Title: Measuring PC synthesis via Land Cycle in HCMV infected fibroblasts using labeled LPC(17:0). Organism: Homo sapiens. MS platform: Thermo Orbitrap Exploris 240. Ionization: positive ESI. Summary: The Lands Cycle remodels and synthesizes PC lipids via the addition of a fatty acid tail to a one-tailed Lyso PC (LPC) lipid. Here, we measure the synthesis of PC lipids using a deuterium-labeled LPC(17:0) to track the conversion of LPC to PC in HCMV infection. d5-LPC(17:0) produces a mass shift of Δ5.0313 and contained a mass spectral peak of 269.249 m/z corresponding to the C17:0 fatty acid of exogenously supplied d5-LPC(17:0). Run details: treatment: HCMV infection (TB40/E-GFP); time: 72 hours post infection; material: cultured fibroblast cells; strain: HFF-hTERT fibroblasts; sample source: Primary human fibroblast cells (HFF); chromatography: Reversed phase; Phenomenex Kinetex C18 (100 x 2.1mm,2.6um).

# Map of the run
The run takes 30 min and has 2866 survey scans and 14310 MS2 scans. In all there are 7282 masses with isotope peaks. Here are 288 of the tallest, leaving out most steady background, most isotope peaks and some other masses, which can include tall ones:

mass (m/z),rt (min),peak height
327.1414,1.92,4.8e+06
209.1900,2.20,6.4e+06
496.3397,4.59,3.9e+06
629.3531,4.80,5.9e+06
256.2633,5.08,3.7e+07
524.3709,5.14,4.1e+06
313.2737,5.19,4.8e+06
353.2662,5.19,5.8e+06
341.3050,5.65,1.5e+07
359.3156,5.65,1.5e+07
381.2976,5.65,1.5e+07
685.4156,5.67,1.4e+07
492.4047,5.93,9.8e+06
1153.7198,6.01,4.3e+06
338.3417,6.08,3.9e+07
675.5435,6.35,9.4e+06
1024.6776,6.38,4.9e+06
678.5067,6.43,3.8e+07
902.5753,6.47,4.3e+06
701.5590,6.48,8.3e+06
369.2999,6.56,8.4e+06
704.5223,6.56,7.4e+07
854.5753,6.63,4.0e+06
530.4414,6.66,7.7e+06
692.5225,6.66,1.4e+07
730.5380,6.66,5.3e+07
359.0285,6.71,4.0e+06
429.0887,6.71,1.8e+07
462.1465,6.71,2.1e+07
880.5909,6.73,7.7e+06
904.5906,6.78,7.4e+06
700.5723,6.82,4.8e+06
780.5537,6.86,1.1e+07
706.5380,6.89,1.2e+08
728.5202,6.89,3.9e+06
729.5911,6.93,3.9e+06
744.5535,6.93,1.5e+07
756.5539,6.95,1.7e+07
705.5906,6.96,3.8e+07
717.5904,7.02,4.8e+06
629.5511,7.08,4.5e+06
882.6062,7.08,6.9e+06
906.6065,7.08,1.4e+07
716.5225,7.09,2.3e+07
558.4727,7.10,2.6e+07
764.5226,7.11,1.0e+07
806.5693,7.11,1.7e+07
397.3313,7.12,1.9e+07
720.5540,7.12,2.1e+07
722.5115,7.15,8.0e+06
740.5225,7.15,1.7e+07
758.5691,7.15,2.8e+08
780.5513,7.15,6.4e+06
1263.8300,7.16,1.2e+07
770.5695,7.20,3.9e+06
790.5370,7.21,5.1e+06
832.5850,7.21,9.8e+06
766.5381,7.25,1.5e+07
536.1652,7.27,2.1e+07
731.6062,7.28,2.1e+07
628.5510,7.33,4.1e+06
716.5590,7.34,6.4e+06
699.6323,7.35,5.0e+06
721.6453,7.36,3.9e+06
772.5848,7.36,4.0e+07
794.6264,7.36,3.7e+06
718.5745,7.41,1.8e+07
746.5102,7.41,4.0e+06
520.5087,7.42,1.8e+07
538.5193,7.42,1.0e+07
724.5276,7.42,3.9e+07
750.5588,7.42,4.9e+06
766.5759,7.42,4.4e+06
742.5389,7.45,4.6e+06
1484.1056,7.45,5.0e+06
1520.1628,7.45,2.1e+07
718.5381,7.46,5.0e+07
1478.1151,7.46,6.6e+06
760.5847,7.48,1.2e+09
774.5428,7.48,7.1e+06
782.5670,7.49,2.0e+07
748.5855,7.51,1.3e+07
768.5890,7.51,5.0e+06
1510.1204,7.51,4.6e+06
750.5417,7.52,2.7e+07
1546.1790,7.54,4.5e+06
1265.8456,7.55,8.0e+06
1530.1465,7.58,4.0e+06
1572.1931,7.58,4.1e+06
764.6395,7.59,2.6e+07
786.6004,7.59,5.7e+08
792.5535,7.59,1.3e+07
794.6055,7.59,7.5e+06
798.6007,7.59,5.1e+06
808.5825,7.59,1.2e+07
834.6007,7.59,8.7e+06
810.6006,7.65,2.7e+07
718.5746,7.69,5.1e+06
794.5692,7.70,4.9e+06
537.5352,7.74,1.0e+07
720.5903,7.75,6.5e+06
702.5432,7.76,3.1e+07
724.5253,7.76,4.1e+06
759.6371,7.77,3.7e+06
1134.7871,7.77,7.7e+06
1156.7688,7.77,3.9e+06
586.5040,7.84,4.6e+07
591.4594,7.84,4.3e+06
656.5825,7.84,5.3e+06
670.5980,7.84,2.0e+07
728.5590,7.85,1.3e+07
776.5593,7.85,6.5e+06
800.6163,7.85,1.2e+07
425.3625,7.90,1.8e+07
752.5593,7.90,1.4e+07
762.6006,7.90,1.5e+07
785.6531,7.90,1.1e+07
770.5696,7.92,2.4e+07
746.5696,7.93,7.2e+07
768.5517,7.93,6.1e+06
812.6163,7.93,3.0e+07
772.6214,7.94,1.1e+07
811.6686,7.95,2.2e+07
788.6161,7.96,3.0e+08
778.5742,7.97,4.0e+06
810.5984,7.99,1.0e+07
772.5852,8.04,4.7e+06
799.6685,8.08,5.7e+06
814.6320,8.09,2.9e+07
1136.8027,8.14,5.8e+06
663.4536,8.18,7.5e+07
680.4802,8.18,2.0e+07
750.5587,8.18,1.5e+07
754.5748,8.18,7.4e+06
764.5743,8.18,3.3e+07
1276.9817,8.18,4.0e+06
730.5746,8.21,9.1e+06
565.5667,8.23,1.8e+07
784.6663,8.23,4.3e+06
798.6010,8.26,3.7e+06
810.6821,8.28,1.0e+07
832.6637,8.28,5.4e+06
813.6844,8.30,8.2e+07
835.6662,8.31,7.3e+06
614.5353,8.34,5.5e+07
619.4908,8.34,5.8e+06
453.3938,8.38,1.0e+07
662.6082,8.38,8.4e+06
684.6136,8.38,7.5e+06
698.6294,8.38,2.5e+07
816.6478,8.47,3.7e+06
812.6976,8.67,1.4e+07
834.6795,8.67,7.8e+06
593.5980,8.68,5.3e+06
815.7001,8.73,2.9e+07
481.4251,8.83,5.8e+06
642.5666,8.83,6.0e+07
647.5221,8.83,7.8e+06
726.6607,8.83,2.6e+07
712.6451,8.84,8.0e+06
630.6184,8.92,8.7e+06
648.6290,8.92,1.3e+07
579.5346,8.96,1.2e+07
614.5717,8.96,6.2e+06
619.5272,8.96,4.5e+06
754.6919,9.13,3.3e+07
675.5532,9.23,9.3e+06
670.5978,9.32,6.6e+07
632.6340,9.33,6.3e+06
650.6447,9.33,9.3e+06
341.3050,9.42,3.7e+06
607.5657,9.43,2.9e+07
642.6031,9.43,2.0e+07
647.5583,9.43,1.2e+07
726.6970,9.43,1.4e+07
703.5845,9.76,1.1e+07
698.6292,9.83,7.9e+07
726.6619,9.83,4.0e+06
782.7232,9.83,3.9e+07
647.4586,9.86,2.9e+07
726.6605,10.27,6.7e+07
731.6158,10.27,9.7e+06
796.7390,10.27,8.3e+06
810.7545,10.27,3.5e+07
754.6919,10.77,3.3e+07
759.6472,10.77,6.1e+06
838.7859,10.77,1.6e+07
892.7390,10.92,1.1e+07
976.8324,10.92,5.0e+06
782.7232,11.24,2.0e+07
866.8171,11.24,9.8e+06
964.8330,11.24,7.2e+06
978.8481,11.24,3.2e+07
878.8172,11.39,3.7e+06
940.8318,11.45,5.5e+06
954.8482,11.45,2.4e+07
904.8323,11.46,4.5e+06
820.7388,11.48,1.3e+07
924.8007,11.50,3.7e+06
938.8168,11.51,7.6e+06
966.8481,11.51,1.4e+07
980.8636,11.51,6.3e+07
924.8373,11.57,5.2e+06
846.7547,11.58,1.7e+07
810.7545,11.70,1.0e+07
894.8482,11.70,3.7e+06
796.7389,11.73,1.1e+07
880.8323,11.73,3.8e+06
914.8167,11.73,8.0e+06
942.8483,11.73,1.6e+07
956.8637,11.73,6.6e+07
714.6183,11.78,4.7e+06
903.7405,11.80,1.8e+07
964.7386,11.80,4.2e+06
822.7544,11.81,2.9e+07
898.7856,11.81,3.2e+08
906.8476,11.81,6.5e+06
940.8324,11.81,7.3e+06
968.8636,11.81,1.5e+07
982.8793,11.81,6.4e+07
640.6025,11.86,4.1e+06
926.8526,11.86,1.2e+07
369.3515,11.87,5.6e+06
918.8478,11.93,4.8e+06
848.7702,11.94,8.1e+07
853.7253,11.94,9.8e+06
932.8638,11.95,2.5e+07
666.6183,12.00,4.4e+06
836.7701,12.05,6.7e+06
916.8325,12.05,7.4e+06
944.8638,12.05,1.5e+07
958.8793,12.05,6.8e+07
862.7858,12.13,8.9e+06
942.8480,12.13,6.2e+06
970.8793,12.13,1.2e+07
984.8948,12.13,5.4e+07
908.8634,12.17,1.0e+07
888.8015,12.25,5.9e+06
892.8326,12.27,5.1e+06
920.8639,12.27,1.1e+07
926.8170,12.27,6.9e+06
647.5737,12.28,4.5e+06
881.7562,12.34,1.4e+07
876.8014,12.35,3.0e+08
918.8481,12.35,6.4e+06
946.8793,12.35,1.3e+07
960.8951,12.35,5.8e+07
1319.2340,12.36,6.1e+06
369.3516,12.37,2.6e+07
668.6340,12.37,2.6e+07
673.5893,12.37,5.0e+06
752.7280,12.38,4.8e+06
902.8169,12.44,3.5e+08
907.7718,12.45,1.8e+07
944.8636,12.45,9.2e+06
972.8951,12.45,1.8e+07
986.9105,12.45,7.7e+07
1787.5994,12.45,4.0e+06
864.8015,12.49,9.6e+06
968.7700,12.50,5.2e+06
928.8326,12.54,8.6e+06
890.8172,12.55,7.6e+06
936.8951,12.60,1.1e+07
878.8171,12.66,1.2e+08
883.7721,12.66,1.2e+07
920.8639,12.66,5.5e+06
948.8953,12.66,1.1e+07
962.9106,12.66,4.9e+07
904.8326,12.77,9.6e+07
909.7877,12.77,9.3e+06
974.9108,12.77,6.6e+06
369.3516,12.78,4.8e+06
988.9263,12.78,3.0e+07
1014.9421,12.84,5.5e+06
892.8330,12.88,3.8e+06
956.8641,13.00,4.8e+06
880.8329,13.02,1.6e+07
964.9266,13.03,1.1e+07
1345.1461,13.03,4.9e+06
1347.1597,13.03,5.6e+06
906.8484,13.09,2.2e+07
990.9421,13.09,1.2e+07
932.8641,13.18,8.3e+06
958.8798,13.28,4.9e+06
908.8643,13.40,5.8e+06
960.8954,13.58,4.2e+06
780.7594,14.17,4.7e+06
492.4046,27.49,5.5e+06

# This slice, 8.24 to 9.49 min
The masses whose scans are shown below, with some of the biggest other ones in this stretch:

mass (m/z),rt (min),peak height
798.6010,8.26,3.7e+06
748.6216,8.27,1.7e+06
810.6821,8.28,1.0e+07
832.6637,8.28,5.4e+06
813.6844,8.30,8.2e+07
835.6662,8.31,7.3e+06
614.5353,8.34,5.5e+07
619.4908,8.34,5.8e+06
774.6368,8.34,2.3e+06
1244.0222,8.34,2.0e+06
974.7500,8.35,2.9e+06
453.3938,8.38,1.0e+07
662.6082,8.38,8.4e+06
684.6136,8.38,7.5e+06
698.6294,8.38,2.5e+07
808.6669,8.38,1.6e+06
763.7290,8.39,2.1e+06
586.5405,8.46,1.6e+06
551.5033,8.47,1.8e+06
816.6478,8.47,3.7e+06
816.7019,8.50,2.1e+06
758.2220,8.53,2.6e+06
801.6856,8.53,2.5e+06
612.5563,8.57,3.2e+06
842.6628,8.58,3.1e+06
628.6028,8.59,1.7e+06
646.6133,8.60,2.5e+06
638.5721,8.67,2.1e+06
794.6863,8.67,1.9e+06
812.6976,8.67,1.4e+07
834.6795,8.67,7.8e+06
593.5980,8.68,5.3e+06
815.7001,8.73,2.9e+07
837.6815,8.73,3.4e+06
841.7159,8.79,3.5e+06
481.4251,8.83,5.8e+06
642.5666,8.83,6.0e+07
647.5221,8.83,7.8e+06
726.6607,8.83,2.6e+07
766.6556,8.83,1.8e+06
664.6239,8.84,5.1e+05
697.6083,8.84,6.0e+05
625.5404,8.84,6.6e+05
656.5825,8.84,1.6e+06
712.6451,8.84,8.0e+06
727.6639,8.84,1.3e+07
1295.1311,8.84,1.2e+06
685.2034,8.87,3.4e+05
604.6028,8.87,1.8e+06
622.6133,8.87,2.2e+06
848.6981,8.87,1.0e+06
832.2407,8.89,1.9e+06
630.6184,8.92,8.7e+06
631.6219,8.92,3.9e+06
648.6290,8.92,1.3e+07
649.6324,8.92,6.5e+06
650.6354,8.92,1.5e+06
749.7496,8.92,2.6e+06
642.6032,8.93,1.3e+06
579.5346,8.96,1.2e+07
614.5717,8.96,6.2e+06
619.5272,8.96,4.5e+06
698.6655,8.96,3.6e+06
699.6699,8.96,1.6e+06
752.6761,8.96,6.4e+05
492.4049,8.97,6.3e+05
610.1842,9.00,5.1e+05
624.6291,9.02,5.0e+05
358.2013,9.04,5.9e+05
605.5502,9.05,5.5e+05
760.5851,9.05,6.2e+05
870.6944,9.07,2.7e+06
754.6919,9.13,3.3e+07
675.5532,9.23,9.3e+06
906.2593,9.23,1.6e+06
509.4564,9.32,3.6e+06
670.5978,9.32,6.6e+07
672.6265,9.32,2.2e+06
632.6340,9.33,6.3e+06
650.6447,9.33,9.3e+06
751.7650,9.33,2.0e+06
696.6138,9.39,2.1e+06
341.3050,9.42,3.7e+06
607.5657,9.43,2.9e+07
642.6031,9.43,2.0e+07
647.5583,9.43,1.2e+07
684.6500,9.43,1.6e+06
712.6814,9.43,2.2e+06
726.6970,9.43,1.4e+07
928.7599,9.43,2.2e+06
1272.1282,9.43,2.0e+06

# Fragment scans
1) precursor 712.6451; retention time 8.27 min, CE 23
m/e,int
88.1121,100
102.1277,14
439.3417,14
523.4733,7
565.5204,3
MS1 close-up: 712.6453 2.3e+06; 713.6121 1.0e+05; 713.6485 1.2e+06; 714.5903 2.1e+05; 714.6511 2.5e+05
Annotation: Best ion formula, uncertain: C43H86NO6+. Confidence 0.85. Class: Glycerolipids.
Assigned peaks:
523.4733 C33H63O4+

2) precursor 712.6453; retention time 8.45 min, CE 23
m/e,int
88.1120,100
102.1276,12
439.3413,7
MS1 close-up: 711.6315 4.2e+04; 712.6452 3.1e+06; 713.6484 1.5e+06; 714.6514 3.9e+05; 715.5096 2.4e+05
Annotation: Best ion formula, uncertain: C43H86NO6+. Confidence 0.85. Class: Glycerolipids.

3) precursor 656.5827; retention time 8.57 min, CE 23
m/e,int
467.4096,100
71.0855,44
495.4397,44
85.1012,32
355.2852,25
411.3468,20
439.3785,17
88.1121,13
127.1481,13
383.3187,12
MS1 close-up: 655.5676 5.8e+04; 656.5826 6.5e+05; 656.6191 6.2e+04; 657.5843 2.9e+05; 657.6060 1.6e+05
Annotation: The ion is C39H78NO6+. Confidence 1.00. Class: Glycerolipids.
Assigned peaks:
71.0855 C5H11+
85.1012 C6H13+
127.1481 C9H19+
411.3468 C25H47O4+
439.3785 C27H51O4+
467.4096 C29H55O4+
495.4397 C31H59O4+

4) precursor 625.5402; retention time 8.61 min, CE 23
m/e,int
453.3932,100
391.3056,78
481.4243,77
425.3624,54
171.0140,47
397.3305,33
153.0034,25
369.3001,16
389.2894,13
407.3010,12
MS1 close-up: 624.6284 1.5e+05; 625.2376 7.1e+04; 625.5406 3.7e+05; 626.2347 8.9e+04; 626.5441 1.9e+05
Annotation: Best ion formula, uncertain: C38H73O6+.
Assigned peaks:
369.3001 C22H41O4+
389.2894 C21H41O6+
391.3056 C21H43O6+
397.3305 C24H45O4+
425.3624 C26H49O4+
453.3932 C28H53O4+
481.4243 C30H57O4+

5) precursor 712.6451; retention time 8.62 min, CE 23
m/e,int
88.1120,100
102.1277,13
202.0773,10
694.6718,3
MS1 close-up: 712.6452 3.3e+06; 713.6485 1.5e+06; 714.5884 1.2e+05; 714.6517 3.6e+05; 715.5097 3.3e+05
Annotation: Best ion formula, uncertain: C43H86NO6+. Confidence 0.87. Class: Glycerolipids.

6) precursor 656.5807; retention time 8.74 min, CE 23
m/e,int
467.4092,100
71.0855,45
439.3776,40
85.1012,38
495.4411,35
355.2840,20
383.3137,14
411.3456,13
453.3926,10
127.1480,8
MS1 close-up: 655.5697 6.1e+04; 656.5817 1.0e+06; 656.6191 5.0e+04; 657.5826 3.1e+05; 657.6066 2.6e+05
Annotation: triacylglycerol; TG 36:0; C39H74O6; [M+NH4]+.
Assigned peaks:
71.0855 C5H11+
85.1012 C6H13+
127.1480 C9H19+
355.2840 C21H39O4+
411.3456 C25H47O4+
439.3776 C27H51O4+
453.3926 C28H53O4+
467.4092 C29H55O4+
495.4411 C31H59O4+

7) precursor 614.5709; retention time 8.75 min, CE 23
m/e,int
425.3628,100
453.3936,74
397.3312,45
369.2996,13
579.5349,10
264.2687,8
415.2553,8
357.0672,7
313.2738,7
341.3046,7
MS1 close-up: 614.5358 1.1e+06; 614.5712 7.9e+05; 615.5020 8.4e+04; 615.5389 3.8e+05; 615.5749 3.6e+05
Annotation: The ion is C37H76NO5+. A better scan would help confirm this. Some main peaks are unassigned, so the spectrum may be mixed. The spectrum may be mixed.

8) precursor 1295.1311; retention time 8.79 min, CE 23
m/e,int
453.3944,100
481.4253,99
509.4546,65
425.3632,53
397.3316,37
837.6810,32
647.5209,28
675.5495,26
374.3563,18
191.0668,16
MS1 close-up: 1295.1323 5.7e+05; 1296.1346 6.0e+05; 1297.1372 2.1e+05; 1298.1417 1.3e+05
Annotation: Best ion formula, uncertain: C78H152NO12+.
Assigned peaks:
397.3316 C24H45O4+
425.3632 C26H49O4+
453.3944 C28H53O4+
481.4253 C30H57O4+
837.6810 C50H93O9+

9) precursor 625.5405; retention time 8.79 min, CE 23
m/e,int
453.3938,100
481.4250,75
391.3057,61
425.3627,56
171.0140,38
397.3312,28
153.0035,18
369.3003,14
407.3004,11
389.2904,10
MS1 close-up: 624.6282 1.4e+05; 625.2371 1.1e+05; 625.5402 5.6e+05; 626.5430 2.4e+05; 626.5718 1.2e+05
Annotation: Best ion formula, uncertain: C38H73O6+.
Assigned peaks:
369.3003 C22H41O4+
389.2904 C21H41O6+
391.3057 C21H43O6+
397.3312 C24H45O4+
425.3627 C26H49O4+
453.3938 C28H53O4+
481.4250 C30H57O4+

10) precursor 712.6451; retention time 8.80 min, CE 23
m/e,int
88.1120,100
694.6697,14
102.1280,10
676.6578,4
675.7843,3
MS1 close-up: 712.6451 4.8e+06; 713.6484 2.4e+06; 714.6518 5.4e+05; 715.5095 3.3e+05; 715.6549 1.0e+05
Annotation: Best ion formula, uncertain: C43H86NO6+. A better scan would help confirm this. Confidence 0.81.

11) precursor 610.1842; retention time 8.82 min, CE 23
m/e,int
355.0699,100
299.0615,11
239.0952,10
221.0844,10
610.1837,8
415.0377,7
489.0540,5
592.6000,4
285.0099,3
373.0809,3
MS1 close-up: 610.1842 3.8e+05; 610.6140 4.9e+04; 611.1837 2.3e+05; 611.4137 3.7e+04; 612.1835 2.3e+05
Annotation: Likely siloxane background ion. Confidence 0.95.

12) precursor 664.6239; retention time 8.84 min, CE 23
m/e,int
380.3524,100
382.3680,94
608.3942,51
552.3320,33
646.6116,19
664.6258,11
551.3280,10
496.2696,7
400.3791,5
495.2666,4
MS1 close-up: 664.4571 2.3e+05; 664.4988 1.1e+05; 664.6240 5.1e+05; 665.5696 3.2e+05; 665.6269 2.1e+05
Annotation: Best ion formula, uncertain: C42H82NO4+. Confidence 0.81.
Assigned peaks:
380.3524 C24H46NO2+
382.3680 C24H48NO2+
400.3791 C24H50NO3+
646.6116 C42H80NO3+ (loss of H2O)
664.6258 C42H82NO4+ (precursor)

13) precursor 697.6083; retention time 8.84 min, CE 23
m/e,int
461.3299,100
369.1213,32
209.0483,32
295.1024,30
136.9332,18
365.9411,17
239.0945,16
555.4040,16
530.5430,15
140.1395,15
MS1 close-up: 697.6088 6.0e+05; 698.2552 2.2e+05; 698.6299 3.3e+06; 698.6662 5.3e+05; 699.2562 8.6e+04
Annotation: Best ion formula, uncertain: C41H81N2O6+. This ion alone may not settle the call. Some main peaks are unassigned, so the spectrum may be mixed.

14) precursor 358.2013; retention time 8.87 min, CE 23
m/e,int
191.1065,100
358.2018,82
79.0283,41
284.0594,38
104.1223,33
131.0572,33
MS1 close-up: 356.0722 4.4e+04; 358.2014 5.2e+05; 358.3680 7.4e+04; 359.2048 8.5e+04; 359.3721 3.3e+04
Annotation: Best ion formula, uncertain: C21H28NO4+. Confidence 0.54.
Assigned peaks:
191.1065 C12H15O2+
358.2018 C21H28NO4+ (precursor)

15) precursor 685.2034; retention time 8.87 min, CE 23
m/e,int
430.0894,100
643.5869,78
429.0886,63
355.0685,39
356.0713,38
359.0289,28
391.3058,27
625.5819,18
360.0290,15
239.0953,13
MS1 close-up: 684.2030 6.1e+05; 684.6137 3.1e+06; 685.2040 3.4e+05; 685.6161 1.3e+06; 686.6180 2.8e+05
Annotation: Likely siloxane background ion. A better scan would help confirm this. Confidence 0.93. The spectrum may be mixed.

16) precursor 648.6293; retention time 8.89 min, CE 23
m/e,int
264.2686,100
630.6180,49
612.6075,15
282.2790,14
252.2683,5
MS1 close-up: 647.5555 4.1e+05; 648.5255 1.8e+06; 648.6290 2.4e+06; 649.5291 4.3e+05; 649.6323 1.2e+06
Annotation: Cer 18:1;O2/24:1, C42H81NO3, [M+H]+; ceramide by its class-specific fragments. Double-bond positions are not determined.
Assigned peaks:
252.2683 C17H34N+
264.2686 C18H34N+
282.2790 C18H36NO+
612.6075 C42H78NO+ (loss of 2 H2O)
630.6180 C42H80NO2+ (loss of H2O)

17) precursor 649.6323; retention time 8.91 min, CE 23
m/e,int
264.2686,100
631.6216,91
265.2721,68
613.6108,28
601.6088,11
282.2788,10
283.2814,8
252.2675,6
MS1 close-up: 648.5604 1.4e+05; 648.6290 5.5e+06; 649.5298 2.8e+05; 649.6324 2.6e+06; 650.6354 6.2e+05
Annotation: The ion is C42H82NO3+. What was isolated is the M+1 isotope of that ion.

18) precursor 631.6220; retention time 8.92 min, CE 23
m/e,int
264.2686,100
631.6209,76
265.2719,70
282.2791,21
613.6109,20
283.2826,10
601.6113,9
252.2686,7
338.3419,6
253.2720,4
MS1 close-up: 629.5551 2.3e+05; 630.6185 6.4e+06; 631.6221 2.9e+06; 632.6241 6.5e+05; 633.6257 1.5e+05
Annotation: A weak lead: Cer 42:2;O2, C42H81NO3, [M+H-H2O]+. What was isolated is the M+1 isotope of that ion. Confidence 0.63.

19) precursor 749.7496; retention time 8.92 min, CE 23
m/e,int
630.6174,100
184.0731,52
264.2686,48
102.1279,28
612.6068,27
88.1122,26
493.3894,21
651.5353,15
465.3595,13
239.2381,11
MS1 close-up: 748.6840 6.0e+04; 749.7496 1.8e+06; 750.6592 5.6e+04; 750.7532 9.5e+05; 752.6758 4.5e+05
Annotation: No confident match or formula.

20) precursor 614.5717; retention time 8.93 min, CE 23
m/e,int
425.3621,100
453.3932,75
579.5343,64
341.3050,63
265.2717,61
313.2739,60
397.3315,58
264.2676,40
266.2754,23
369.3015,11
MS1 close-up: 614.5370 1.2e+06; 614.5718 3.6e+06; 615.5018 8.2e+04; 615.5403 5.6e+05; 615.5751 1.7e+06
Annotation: Fragments are those of a diacylglycerol. Mass fits DG 16:0_18:0, C37H72O5, as [M+NH4]+. The spectrum gives chain length, not branching or attachment site.
Assigned peaks:
264.2676 C18H34N+
313.2739 C19H37O3+
341.3050 C21H41O3+
579.5343 C37H71O4+ (loss of H2O + NH3)

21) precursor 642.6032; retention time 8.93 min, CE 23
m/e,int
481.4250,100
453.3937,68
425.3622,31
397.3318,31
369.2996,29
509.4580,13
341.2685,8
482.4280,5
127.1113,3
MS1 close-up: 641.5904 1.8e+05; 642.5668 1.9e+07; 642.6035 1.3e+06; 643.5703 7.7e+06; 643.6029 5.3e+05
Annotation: Formula candidates: C39H80NO5+ 0.12. The spectrum may be mixed.

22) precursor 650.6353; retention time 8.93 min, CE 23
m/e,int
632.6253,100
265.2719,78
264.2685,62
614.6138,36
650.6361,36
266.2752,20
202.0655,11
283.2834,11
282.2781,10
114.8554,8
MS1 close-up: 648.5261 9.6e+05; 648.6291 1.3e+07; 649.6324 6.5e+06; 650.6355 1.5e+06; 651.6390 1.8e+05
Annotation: Neutral losses: H2O to 632.6253, 2 H2O to 614.6138.

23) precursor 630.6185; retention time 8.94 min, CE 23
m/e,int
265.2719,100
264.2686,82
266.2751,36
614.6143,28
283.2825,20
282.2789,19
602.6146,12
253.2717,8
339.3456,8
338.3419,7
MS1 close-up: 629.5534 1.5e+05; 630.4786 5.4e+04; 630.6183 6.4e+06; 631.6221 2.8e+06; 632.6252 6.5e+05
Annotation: Elutes with scan 16, and the two masses fit one molecule, C42H81NO3, as [M+H]+ there and [M+H-H2O]+ here. The ion is then C42H80NO2+.

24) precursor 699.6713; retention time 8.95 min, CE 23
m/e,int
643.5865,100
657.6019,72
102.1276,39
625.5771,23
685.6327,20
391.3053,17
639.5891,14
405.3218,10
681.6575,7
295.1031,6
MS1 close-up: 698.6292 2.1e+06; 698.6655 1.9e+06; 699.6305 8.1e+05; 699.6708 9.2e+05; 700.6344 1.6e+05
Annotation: Best ion formula, uncertain: C43H88NO5+. What was isolated is the M+1 isotope of that ion.

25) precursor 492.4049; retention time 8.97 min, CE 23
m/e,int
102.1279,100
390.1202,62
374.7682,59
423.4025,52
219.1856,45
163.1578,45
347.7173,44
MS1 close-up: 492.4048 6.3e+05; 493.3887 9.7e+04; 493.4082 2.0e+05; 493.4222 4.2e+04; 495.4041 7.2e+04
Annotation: Best ion formula, uncertain: C30H54NO4+. A better scan would help confirm this. Some main peaks are unassigned, so the spectrum may be mixed.

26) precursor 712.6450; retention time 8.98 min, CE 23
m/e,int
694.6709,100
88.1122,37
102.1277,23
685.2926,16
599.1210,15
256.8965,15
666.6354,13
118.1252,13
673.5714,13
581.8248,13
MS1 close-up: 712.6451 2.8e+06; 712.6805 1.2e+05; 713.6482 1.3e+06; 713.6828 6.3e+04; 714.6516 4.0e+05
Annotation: Best ion formula, uncertain: C43H86NO6+. Some main peaks are unassigned, so the spectrum may be mixed.

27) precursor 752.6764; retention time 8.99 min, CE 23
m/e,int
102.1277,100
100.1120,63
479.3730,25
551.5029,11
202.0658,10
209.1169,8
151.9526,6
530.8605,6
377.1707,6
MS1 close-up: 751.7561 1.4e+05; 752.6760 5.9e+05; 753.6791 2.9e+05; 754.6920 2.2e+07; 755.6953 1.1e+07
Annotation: Best ion formula, uncertain: C46H90NO6+. Confidence 0.74.
Assigned peaks:
209.1169 C12H17O3+
551.5029 C35H67O4+

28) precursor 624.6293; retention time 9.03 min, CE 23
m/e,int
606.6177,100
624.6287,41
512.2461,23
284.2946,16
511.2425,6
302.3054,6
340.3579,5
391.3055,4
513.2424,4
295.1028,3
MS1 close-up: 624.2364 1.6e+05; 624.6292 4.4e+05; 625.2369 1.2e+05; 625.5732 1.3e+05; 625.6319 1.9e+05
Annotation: Likely formula C40H81NO3 ([M+H]+, ion C40H82NO3+). Confidence 0.75. Class: Sphingolipids. A better scan would help confirm this.
Assigned peaks:
284.2946 C18H38NO+
302.3054 C18H40NO2+
340.3579 C22H46NO+
606.6177 C40H80NO2+ (loss of H2O)
624.6287 C40H82NO3+ (precursor)

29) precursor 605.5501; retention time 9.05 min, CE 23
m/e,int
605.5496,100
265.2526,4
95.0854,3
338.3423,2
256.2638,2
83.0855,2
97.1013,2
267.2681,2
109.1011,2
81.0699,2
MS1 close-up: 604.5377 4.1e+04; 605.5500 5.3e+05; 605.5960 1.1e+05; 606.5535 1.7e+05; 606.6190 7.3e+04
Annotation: The ion is C39H73O4+. Confidence 1.00. Class: Glycerolipids.
Assigned peaks:
81.0699 C6H9+
83.0855 C6H11+
95.0854 C7H11+
97.1013 C7H13+
109.1011 C8H13+
265.2526 C18H33O+
267.2681 C18H35O+
605.5496 C39H73O4+ (precursor)

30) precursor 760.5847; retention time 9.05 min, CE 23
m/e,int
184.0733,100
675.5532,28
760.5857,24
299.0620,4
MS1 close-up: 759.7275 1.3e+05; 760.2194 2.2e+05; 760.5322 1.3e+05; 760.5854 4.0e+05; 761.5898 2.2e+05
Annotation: Likely formula C42H82NO8P ([M+H]+, ion C42H83NO8P+). Confidence 0.94. Class: Glycerophospholipids.
Assigned peaks:
184.0733 C5H15NO4P+
760.5857 C42H83NO8P+ (precursor)

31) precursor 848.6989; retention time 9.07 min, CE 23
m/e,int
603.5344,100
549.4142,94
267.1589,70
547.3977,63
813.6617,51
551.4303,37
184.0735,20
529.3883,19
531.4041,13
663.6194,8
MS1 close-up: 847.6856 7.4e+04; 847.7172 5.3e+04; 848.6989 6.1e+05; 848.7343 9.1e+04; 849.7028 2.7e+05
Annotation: Neutral losses: H2O + NH3 to 813.6617.

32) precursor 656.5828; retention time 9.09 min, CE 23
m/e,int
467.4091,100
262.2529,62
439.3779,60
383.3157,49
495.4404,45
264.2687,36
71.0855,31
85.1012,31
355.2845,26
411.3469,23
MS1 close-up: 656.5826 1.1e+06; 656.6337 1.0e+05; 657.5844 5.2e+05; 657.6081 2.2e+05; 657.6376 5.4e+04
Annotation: The ion is C39H78NO6+. Confidence 1.00. Class: Glycerolipids.
Assigned peaks:
71.0855 C5H11+
85.1012 C6H13+
262.2529 C18H32N+
264.2687 C18H34N+
355.2845 C21H39O4+
383.3157 C23H43O4+
411.3469 C25H47O4+
439.3779 C27H51O4+
467.4091 C29H55O4+
495.4404 C31H59O4+

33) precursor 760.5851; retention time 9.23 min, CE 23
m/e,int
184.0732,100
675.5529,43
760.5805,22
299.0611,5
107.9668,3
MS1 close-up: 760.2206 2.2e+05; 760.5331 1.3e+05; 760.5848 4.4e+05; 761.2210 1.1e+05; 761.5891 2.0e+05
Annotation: Likely formula C42H82NO8P ([M+H]+, ion C42H83NO8P+). Confidence 0.93. Class: Glycerophospholipids.
Assigned peaks:
184.0732 C5H15NO4P+
760.5805 C42H83NO8P+ (precursor)

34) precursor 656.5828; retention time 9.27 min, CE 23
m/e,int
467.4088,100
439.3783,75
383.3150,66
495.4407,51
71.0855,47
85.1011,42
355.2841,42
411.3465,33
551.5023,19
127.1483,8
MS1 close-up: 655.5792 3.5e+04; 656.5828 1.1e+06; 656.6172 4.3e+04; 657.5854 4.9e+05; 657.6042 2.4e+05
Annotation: Lipid: TG 36:0 (C39H74O6, [M+NH4]+).
Assigned peaks:
71.0855 C5H11+
85.1011 C6H13+
127.1483 C9H19+
355.2841 C21H39O4+
383.3150 C23H43O4+
411.3465 C25H47O4+
439.3783 C27H51O4+
467.4088 C29H55O4+
495.4407 C31H59O4+
551.5023 C35H67O4+

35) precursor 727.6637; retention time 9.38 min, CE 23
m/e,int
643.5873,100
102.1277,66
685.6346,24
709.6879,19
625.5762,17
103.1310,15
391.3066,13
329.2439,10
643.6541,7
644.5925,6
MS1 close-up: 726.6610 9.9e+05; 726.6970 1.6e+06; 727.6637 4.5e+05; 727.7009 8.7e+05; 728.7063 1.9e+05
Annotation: Best ion formula, uncertain: C44H88NO6+. What was isolated is the M+1 isotope of that ion. Confidence 0.83. The spectrum may be mixed.

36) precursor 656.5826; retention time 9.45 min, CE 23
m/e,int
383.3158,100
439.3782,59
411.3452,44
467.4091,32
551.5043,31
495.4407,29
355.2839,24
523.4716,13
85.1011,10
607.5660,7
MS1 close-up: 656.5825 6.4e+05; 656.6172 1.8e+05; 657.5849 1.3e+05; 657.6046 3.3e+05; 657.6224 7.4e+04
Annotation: triacylglycerol; TG 36:0; C39H74O6; [M+NH4]+. Sum composition; the individual chains are not resolved.
Assigned peaks:
85.1011 C6H13+
355.2839 C21H39O4+
383.3158 C23H43O4+
439.3782 C27H51O4+
467.4091 C29H55O4+
495.4407 C31H59O4+
523.4716 C33H63O4+
551.5043 C35H67O4+

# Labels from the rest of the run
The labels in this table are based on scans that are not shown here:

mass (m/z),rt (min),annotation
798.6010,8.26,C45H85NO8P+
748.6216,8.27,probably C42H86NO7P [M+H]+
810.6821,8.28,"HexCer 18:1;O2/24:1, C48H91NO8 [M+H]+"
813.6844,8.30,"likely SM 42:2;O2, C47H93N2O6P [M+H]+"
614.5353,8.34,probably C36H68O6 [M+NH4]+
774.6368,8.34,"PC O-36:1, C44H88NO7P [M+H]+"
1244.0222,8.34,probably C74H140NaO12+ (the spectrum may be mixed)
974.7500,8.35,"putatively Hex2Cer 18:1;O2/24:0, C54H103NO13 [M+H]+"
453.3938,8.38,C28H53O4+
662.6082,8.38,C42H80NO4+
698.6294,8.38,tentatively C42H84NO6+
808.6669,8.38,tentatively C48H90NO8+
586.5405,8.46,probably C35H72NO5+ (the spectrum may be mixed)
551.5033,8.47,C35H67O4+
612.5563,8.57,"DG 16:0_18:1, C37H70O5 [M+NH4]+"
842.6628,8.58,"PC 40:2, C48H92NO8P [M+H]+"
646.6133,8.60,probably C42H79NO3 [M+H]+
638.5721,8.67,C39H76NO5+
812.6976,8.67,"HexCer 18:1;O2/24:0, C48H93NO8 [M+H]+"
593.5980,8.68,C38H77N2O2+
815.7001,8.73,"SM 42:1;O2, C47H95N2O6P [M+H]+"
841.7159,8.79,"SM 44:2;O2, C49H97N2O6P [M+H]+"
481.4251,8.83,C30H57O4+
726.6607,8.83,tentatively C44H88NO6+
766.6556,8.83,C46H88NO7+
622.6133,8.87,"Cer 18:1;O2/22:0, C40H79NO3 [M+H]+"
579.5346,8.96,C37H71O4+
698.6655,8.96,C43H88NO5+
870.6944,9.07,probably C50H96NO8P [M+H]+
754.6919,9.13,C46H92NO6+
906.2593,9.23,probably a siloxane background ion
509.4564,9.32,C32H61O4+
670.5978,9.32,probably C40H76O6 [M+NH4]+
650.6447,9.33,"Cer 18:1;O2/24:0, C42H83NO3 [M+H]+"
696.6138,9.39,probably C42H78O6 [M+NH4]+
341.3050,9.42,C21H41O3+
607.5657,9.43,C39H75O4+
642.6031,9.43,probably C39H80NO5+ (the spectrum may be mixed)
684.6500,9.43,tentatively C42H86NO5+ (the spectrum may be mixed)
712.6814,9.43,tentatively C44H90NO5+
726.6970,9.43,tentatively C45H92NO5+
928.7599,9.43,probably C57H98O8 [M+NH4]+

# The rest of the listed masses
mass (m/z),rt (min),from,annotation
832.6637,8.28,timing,probably [M+Na]+ of the molecule that gives 810.6821 (HexCer 18:1;O2/24:1)
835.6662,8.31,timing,probably [M+Na]+ of the molecule that gives 813.6844 (likely SM 42:2;O2)
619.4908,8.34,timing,probably [M+Na]+ of the molecule that gives 614.5353 (C36H68O6)
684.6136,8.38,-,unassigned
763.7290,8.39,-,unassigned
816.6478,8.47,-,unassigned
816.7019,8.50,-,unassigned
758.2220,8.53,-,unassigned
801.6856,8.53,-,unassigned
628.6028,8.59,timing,probably [M+H-H2O]+ of the molecule that gives 646.6133 (C42H79NO3)
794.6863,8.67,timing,probably [M+H-H2O]+ of the molecule that gives 812.6976 (HexCer 18:1;O2/24:0)
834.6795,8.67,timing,probably [M+Na]+ of the molecule that gives 812.6976 (HexCer 18:1;O2/24:0)
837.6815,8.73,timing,probably [M+Na]+ of the molecule that gives 815.7001 (SM 42:1;O2)
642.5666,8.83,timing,probably [M+NH4]+ of the molecule that gives 625.5404 (tentatively C38H72O6)
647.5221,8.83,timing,probably [M+Na]+ of the molecule that gives 625.5404 (tentatively C38H72O6)
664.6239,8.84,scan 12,tentatively C42H82NO4+
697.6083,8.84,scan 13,tentatively C41H81N2O6+ (the spectrum may be mixed)
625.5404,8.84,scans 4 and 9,"tentatively C38H73O6+, which with 647.5221 and 642.5666 fits [M+H]+ of C38H72O6"
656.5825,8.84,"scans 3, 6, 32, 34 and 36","TG 36:0, C39H74O6 [M+NH4]+"
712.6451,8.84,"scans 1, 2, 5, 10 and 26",tentatively C43H86NO6+
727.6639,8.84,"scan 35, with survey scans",probably an isotope peak of 726.6607
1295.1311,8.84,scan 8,tentatively C78H152NO12+
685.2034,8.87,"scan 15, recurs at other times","probably a siloxane background ion (perhaps background, or a peak's tail)"
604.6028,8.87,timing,probably [M+H-H2O]+ of the molecule that gives 622.6133 (Cer 18:1;O2/22:0)
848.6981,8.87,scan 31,unassigned
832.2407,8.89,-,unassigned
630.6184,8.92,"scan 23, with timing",probably [M+H-H2O]+ of the molecule that gives 648.6290 (Cer 18:1;O2/24:1)
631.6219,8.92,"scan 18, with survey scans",probably an isotope peak of 630.6184
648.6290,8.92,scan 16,"Cer 18:1;O2/24:1, C42H81NO3 [M+H]+"
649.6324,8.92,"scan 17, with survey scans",probably an isotope peak of 648.6290
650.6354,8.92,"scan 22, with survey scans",probably an isotope peak of 648.6290
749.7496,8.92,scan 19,unassigned
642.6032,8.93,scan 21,unassigned
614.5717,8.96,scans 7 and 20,"DG 16:0_18:0, C37H72O5 [M+NH4]+"
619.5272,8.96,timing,probably [M+Na]+ of the molecule that gives 614.5717 (DG 16:0_18:0)
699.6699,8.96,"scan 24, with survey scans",probably an isotope peak of 698.6655
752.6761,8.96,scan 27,tentatively C46H90NO6+
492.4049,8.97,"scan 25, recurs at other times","tentatively C30H54NO4+ (the spectrum may be mixed) (perhaps background, or a peak's tail)"
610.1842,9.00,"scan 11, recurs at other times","probably a siloxane background ion (perhaps background, or a peak's tail)"
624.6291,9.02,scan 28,probably C40H81NO3 [M+H]+
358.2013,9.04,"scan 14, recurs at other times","tentatively C21H28NO4+ (perhaps background, or a peak's tail)"
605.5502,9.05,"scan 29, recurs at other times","C39H73O4+ (perhaps background, or a peak's tail)"
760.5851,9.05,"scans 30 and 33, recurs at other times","probably C42H82NO8P [M+H]+ (perhaps background, or a peak's tail)"
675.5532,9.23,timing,probably [M+Na]+ of the molecule that gives 670.5978 (C40H76O6)
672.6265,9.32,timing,probably [M+Na]+ of the molecule that gives 650.6447 (Cer 18:1;O2/24:0)
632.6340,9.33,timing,probably [M+H-H2O]+ of the molecule that gives 650.6447 (Cer 18:1;O2/24:0)
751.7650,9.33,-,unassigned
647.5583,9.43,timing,probably [M+Na]+ of the molecule that gives 642.6031 (C39H76O5)
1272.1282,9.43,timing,probably [2M+Na]+ of the molecule that gives 642.6031 (C39H76O5)

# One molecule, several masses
- At 8.28 min, 2 masses probably come from one molecule, HexCer 18:1;O2/24:1 (C48H91NO8): 810.6821 [M+H]+ and 832.6637 [M+Na]+.
- At 8.30 min, 2 masses probably come from one molecule, likely SM 42:2;O2 (C47H93N2O6P): 813.6844 [M+H]+ and 835.6662 [M+Na]+.
- At 8.34 min, 2 masses probably come from one molecule, C36H68O6: 614.5353 [M+NH4]+ and 619.4908 [M+Na]+.
- At 8.60 min, 2 masses probably come from one molecule, C42H79NO3: 646.6133 [M+H]+ and 628.6028 [M+H-H2O]+.
- At 8.67 min, 3 masses probably come from one molecule, HexCer 18:1;O2/24:0 (C48H93NO8): 812.6976 [M+H]+, 834.6795 [M+Na]+ and 794.6863 [M+H-H2O]+.
- At 8.73 min, 2 masses probably come from one molecule, SM 42:1;O2 (C47H95N2O6P): 815.7001 [M+H]+ and 837.6815 [M+Na]+.
- At 8.84 min, 3 masses probably come from one molecule, C38H72O6: 625.5404 [M+H]+, 647.5221 [M+Na]+ and 642.5666 [M+NH4]+.
- At 8.87 min, 2 masses probably come from one molecule, Cer 18:1;O2/22:0 (C40H79NO3): 622.6133 [M+H]+ and 604.6028 [M+H-H2O]+.
- At 8.92 min, 2 masses probably come from one molecule, Cer 18:1;O2/24:1 (C42H81NO3): 648.6290 [M+H]+ and 630.6184 [M+H-H2O]+.
- At 8.96 min, 2 masses probably come from one molecule, DG 16:0_18:0 (C37H72O5): 614.5717 [M+NH4]+ and 619.5272 [M+Na]+.
- At 9.32 min, 2 masses probably come from one molecule, C40H76O6: 670.5978 [M+NH4]+ and 675.5532 [M+Na]+.
- At 9.33 min, 3 masses probably come from one molecule, Cer 18:1;O2/24:0 (C42H83NO3): 650.6447 [M+H]+, 672.6265 [M+Na]+ and 632.6340 [M+H-H2O]+.
- At 9.43 min, 3 masses probably come from one molecule, C39H76O5: 642.6031 [M+NH4]+, 647.5583 [M+Na]+ and 1272.1282 [2M+Na]+.